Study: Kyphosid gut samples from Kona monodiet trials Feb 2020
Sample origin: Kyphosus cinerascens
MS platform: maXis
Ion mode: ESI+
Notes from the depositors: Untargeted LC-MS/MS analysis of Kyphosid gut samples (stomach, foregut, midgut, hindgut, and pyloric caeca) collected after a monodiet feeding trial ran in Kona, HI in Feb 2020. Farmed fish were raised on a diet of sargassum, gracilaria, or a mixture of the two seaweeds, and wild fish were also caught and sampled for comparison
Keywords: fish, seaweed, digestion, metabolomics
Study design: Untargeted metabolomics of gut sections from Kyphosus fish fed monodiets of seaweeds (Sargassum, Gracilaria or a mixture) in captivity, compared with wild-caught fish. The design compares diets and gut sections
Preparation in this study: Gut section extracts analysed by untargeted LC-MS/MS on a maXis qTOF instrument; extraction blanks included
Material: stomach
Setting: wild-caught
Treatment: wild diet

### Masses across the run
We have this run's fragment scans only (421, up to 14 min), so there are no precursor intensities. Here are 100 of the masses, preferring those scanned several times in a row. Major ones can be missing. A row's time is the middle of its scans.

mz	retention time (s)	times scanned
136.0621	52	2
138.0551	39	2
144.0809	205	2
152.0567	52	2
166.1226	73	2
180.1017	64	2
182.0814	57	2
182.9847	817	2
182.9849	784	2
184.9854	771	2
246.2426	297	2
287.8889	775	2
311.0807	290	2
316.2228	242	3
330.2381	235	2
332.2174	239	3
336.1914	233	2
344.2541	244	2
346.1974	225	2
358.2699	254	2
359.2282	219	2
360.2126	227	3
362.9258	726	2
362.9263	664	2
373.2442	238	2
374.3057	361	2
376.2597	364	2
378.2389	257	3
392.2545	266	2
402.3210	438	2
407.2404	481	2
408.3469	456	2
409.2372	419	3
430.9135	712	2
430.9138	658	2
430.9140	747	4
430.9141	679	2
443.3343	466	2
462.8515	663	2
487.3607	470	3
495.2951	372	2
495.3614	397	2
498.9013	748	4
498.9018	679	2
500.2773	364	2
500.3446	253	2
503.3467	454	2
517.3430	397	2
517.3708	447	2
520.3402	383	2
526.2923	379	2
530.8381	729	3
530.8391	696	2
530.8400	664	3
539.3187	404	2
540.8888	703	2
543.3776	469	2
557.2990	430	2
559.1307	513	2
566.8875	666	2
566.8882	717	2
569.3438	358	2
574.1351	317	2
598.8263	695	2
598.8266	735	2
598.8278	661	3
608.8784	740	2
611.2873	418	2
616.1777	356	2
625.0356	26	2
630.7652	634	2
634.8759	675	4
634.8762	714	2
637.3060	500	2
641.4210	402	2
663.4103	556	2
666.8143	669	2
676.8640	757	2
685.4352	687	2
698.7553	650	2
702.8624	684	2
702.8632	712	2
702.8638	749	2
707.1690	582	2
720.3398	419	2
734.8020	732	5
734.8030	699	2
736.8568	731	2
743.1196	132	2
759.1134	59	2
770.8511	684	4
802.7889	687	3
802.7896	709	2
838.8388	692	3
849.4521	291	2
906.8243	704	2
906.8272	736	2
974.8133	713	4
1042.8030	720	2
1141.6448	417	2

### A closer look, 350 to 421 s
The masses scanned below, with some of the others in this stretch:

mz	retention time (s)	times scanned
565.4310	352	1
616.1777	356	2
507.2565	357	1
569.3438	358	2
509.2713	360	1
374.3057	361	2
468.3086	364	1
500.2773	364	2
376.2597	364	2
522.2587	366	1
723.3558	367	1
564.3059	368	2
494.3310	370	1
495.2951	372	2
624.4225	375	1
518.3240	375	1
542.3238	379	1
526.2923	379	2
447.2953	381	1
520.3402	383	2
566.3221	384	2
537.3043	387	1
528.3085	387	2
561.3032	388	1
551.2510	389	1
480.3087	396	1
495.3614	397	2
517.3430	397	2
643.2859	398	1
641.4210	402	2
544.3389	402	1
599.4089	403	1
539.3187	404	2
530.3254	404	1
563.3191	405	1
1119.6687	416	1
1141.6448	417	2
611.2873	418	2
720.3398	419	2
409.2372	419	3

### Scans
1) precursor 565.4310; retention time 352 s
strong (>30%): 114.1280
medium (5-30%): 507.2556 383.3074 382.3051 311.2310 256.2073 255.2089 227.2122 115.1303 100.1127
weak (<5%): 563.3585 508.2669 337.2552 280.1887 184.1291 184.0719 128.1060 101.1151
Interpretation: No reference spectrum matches. No formula scored well. Low-mass fragments fit 114.1280 C7H16N+, 100.1127 C6H14N+.

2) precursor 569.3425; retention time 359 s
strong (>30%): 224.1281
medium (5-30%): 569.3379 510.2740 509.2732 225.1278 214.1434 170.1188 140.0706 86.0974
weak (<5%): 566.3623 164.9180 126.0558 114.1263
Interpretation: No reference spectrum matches. Formula candidates: C29H49N2O9+ 0.23. Low-mass fragments fit 170.1188 C9H16NO2+, 86.0974 C5H12N+.

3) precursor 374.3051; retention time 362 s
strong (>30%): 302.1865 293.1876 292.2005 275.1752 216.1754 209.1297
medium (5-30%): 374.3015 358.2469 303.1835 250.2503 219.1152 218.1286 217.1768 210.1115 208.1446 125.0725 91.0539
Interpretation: Tentative composition C24H40NO2+. A better scan would help confirm this. Much of the strong signal is not assigned to this ion.

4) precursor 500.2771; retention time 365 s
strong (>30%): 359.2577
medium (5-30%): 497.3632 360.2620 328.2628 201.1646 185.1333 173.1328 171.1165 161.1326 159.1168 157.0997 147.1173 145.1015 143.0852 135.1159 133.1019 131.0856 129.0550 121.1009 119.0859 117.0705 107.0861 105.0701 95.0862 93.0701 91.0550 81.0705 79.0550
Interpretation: lysophosphatidylethanolamine; LPE 20:5; C25H42NO7P; [M+H]+.
Peak formulas, by exact mass: 79.0550: C6H7+; 81.0705: C6H9+; 91.0550: C7H7+; 93.0701: C7H9+; 95.0862: C7H11+; 105.0701: C8H9+; 107.0861: C8H11+; 117.0705: C9H9+; 119.0859: C9H11+; 121.1009: C9H13+; 129.0550: C6H9O3+; 131.0856: C10H11+; 133.1019: C10H13+; 143.0852: C11H11+; 145.1015: C11H13+; 147.1173: C11H15+; 159.1168: C12H15+; 161.1326: C12H17+; 171.1165: C13H15+; 173.1328: C13H17+; 185.1333: C14H17+; 201.1646: C15H21+; 328.2628: C22H34NO+; 359.2577: C23H35O3+

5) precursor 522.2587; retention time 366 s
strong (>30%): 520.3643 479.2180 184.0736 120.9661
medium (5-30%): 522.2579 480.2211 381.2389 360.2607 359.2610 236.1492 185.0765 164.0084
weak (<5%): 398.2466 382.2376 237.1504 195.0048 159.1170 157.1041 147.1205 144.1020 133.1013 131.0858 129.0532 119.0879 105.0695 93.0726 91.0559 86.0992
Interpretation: Appears at about the same time as scan 4, and the two masses fit one molecule, C25H42NO7P, as [M+H]+ there and [M+Na]+ here. So this ion is probably C25H42NNaO7P+.

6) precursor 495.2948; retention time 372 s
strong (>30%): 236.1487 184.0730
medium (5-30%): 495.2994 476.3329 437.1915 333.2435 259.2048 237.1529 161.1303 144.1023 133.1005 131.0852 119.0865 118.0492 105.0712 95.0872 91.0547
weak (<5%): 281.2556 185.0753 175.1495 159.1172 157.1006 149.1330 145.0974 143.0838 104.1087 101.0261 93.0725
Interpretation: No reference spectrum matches. No formula scored well. Low-mass fragments fit 144.1023 C7H14NO2+, 133.1005 C10H13+, 131.0852 C10H11+, 119.0865 C9H11+, 118.0492 C4H8NO3+, 91.0547 C7H7+.

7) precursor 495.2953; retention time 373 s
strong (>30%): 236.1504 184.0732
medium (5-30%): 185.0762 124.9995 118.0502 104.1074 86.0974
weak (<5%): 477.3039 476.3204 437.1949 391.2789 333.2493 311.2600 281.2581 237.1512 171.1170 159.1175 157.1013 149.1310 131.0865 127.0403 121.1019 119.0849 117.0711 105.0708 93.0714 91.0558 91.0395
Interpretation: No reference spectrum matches. No formula scored well. Low-mass fragments fit 118.0502 C4H8NO3+, 104.1074 C5H14NO+, 86.0974 C5H12N+.

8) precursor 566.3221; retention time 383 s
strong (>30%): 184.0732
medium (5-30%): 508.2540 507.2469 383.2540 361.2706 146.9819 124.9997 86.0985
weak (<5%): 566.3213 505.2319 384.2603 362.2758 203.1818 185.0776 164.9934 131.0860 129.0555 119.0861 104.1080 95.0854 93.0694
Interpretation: Composition C28H50NNaO7P+; not identified further. Estimated probability 1.00.
Peak formulas, by exact mass: 146.9819: C2H5NaO4P+; 361.2706: C21H38NaO3+; 507.2469: C25H41NaO7P+; 566.3213: C28H50NNaO7P+ (precursor)

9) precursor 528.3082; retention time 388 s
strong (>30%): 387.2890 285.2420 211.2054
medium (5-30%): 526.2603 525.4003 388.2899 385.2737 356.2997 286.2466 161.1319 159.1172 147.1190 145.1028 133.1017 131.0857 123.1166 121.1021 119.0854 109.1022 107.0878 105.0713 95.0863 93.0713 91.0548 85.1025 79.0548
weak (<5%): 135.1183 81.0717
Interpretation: Lipid: LPE 22:5 (C27H46NO7P, [M+H]+).
Peak formulas, by exact mass: 79.0548: C6H7+; 91.0548: C7H7+; 95.0863: C7H11+; 109.1022: C8H13+; 119.0854: C9H11+; 121.1021: C9H13+; 123.1166: C9H15+; 131.0857: C10H11+; 133.1017: C10H13+; 159.1172: C12H15+; 161.1319: C12H17+; 211.2054: C14H27O+; 285.2420: C17H33O3+; 387.2890: C25H39O3+

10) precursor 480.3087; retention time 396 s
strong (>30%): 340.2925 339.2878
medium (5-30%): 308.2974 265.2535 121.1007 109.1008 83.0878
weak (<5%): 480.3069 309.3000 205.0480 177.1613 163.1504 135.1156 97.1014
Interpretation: Level 3: LPE 18:1 | C23H46NO7P | [M+H]+.
Peak formulas, by exact mass: 97.1014: C7H13+; 109.1008: C8H13+; 121.1007: C9H13+; 205.0480: C4H14O7P+; 265.2535: C18H33O+; 480.3069: C23H47NO7P+ (precursor)

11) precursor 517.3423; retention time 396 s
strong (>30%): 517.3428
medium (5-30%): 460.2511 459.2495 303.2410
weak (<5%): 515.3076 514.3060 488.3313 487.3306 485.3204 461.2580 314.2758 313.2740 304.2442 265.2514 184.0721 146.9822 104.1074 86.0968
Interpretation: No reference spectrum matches. No formula scored well. Low-mass fragments fit 104.1074 C5H14NO+, 86.0968 C5H12N+.

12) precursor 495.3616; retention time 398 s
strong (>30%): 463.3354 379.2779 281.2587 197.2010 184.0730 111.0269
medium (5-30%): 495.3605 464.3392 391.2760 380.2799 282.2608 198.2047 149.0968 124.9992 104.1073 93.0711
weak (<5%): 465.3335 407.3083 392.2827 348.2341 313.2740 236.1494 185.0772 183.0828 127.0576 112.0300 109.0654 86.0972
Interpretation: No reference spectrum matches. No formula scored well. Neutral losses: CH4O to 463.3354. Low-mass fragments fit 149.0968 C10H13O+, 104.1073 C5H14NO+.

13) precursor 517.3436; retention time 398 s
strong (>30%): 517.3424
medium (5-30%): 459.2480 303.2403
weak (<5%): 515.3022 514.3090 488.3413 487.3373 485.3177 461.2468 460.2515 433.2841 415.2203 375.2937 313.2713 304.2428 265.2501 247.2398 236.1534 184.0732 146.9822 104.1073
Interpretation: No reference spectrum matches. No formula scored well. Neutral losses: CH4O to 485.3177. Low-mass fragments fit 104.1073 C5H14NO+.

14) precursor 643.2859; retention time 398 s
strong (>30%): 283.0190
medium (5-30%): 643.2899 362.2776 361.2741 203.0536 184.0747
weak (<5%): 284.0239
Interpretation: [M+Na]+ of LPI 20:4, C29H49O12P. Estimated probability 0.92.
Peak formulas, by exact mass: 203.0536: C6H12NaO6+; 283.0190: C6H13NaO9P+; 361.2741: C23H37O3+; 643.2899: C29H49NaO12P+ (precursor)

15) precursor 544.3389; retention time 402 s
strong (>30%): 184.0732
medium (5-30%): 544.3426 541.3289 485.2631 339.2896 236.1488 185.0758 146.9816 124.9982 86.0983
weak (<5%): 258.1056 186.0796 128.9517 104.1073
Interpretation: Composition C26H52NNaO7P+; not identified further. Estimated probability 0.95. Likely class: Glycerophospholipids.
Peak formulas, by exact mass: 146.9816: C2H5NaO4P+; 339.2896: C21H39O3+; 485.2631: C23H43NaO7P+; 544.3426: C26H52NNaO7P+ (precursor)

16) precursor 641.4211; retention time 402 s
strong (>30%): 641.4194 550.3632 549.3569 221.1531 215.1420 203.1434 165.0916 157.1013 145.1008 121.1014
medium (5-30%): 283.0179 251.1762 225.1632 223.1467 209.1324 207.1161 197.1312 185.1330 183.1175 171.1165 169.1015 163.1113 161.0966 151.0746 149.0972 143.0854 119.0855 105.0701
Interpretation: Composition C42H57O5+; not identified further. A better scan would help confirm this. Estimated probability 0.90.
Possible structures for C42H58O6 [M+H-H2O]+ (probability): Fucoxanthin, CC(=O)OC1CC(C)(C)C(=C=CC(C)=CC=CC(C)=CC=CC=C(C)C=CC=C(C)C(=O)CC23OC2(C)CC(O)CC3(C)C)C(C)(O)C1, p=0.18; something else, p=0.82
Peak formulas, by exact mass: 105.0701: C8H9+; 119.0855: C9H11+; 121.1014: C9H13+; 143.0854: C11H11+; 145.1008: C11H13+; 149.0972: C10H13O+; 157.1013: C12H13+; 161.0966: C11H13O+; 163.1113: C11H15O+; 165.0916: C10H13O2+; 169.1015: C13H13+; 171.1165: C13H15+; 183.1175: C14H15+; 185.1330: C14H17+; 203.1434: C14H19O+; 207.1161: C16H15+; 209.1324: C16H17+; 221.1531: C14H21O2+; 225.1632: C17H21+; 549.3569: C35H49O5+; 641.4194: C42H57O5+ (precursor)

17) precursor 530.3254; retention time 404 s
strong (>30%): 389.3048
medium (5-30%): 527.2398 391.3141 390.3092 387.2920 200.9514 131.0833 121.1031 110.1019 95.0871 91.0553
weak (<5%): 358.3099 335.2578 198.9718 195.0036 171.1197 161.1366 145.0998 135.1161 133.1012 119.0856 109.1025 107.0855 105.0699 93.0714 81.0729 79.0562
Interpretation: [M+H]+ of LPE 22:4, C27H48NO7P (rule-based lipid annotation).
Peak formulas, by exact mass: 91.0553: C7H7+; 105.0699: C8H9+; 135.1161: C10H15+; 335.2578: C21H35O3+; 358.3099: C24H40NO+; 387.2920: C25H39O3+; 389.3048: C25H41O3+

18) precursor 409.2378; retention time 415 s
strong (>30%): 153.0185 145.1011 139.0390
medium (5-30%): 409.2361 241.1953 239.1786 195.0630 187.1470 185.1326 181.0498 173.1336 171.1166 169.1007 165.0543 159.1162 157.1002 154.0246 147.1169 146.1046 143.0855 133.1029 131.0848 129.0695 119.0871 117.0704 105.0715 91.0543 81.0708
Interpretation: Tentative composition C26H33O4+. Estimated probability 0.65.
Peak formulas, by exact mass: 81.0708: C6H9+; 91.0543: C7H7+; 117.0704: C9H9+; 129.0695: C10H9+; 131.0848: C10H11+; 139.0390: C7H7O3+; 143.0855: C11H11+; 145.1011: C11H13+; 147.1169: C11H15+; 153.0185: C7H5O4+; 159.1162: C12H15+; 165.0543: C9H9O3+; 169.1007: C13H13+; 171.1166: C13H15+; 173.1336: C13H17+; 181.0498: C9H9O4+; 185.1326: C14H17+; 239.1786: C18H23+; 241.1953: C18H25+; 409.2361: C26H33O4+ (precursor)

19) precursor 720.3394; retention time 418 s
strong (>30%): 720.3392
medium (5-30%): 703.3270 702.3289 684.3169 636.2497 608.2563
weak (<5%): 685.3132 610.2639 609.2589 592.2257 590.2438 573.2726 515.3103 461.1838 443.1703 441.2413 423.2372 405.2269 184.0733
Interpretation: C38H47FN5O8+ fits the precursor's mass; [M+H]+ of C38H46FN5O8. Structure not assigned.
Peak formulas, by exact mass: 592.2257: C35H31FN3O5+; 608.2563: C36H35FN3O5+; 636.2497: C32H35FN5O8+; 702.3289: C38H45FN5O7+; 720.3392: C38H47FN5O8+ (precursor)

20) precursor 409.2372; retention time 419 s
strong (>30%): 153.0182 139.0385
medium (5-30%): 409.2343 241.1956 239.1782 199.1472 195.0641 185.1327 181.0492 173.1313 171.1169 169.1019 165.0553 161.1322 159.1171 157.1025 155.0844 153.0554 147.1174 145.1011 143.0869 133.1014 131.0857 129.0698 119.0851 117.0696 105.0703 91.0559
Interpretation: Tentative composition C26H33O4+. Estimated probability 0.65.
Peak formulas, by exact mass: 105.0703: C8H9+; 117.0696: C9H9+; 119.0851: C9H11+; 129.0698: C10H9+; 131.0857: C10H11+; 133.1014: C10H13+; 139.0385: C7H7O3+; 145.1011: C11H13+; 147.1174: C11H15+; 153.0182: C7H5O4+; 153.0554: C8H9O3+; 159.1171: C12H15+; 161.1322: C12H17+; 165.0553: C9H9O3+; 169.1019: C13H13+; 171.1169: C13H15+; 181.0492: C9H9O4+; 185.1327: C14H17+; 241.1956: C18H25+; 409.2343: C26H33O4+ (precursor)

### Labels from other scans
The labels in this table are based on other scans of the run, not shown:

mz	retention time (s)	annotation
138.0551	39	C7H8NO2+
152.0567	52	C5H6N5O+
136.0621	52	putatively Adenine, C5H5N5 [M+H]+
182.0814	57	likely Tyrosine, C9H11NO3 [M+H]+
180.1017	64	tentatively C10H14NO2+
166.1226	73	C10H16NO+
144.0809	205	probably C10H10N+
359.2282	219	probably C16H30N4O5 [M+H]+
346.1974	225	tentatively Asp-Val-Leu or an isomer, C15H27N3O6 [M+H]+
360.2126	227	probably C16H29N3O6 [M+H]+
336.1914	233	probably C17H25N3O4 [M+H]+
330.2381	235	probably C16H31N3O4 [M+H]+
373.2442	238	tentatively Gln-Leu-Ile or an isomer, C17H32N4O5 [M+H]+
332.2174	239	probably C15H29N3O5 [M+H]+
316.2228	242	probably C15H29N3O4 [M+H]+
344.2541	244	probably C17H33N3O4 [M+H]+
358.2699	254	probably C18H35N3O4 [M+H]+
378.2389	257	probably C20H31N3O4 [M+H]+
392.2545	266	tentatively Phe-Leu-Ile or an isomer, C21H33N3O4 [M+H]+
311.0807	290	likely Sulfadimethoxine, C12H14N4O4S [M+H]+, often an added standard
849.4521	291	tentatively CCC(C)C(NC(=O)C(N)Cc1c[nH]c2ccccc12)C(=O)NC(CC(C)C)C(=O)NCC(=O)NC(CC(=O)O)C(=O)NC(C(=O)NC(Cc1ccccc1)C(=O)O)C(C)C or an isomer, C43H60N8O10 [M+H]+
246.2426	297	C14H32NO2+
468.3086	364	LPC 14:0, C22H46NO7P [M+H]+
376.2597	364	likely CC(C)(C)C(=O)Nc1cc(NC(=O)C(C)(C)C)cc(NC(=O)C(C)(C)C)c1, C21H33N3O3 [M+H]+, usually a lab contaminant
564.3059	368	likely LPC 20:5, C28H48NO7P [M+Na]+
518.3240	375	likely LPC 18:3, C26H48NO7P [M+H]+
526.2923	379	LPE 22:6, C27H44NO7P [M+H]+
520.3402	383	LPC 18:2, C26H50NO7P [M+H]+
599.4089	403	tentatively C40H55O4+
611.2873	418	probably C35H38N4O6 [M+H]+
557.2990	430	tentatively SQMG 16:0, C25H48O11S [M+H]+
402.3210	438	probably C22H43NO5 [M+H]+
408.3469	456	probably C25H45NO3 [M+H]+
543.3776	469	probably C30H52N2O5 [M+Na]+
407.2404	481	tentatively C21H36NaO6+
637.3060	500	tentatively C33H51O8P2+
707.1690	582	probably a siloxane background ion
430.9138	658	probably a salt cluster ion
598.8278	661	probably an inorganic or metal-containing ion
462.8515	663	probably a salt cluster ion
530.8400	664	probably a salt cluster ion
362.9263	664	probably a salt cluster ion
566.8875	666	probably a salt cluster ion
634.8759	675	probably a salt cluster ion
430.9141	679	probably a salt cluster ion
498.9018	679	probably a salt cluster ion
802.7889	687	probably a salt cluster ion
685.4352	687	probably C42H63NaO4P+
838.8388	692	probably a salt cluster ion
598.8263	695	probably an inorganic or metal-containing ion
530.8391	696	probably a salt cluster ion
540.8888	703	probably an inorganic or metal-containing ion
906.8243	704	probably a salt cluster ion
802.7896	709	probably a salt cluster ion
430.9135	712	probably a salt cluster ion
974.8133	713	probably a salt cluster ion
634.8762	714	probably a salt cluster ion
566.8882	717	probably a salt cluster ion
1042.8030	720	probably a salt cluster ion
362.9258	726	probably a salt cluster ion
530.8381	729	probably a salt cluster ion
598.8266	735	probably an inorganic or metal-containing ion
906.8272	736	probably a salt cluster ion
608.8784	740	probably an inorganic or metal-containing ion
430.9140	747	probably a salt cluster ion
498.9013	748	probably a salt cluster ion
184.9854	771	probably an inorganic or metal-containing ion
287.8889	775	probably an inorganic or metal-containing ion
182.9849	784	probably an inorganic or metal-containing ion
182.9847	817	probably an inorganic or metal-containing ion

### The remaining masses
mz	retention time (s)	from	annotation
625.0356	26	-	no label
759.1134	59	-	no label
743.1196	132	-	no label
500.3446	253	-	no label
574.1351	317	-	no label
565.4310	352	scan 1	no label
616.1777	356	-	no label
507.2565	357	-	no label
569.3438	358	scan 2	no label
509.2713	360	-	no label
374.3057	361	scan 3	tentatively C24H40NO2+ (the spectrum may be mixed)
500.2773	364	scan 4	LPE 20:5, C25H42NO7P [M+H]+
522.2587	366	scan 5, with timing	probably [M+Na]+ of the molecule that gives 500.2773 (LPE 20:5)
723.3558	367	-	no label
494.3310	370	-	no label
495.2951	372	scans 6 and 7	no label
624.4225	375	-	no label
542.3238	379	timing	probably [M+Na]+ of the molecule that gives 520.3402 (LPC 18:2)
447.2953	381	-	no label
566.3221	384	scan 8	C28H50NNaO7P+
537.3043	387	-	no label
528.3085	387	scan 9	LPE 22:5, C27H46NO7P [M+H]+
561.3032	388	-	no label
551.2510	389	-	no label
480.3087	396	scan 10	LPE 18:1, C23H46NO7P [M+H]+
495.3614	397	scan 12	no label
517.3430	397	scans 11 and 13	no label
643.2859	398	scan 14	LPI 20:4, C29H49O12P [M+Na]+
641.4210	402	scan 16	probably C42H57O5+
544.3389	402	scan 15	C26H52NNaO7P+
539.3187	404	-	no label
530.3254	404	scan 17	LPE 22:4, C27H48NO7P [M+H]+
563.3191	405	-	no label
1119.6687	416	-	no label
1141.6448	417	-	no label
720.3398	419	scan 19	probably C38H46FN5O8 [M+H]+
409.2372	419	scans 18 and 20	tentatively C26H33O4+
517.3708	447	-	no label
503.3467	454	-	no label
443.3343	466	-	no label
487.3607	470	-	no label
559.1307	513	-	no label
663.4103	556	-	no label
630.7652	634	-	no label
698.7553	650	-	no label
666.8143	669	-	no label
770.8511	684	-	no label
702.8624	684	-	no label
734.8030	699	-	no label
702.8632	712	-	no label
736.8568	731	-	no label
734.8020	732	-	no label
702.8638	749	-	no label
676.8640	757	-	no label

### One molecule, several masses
- At 364 s, 2 masses probably come from one molecule, LPE 20:5 (C25H42NO7P): 500.2773 [M+H]+ and 522.2587 [M+Na]+.
- At 383 s, 2 masses probably come from one molecule, LPC 18:2 (C26H50NO7P): 520.3402 [M+H]+ and 542.3238 [M+Na]+.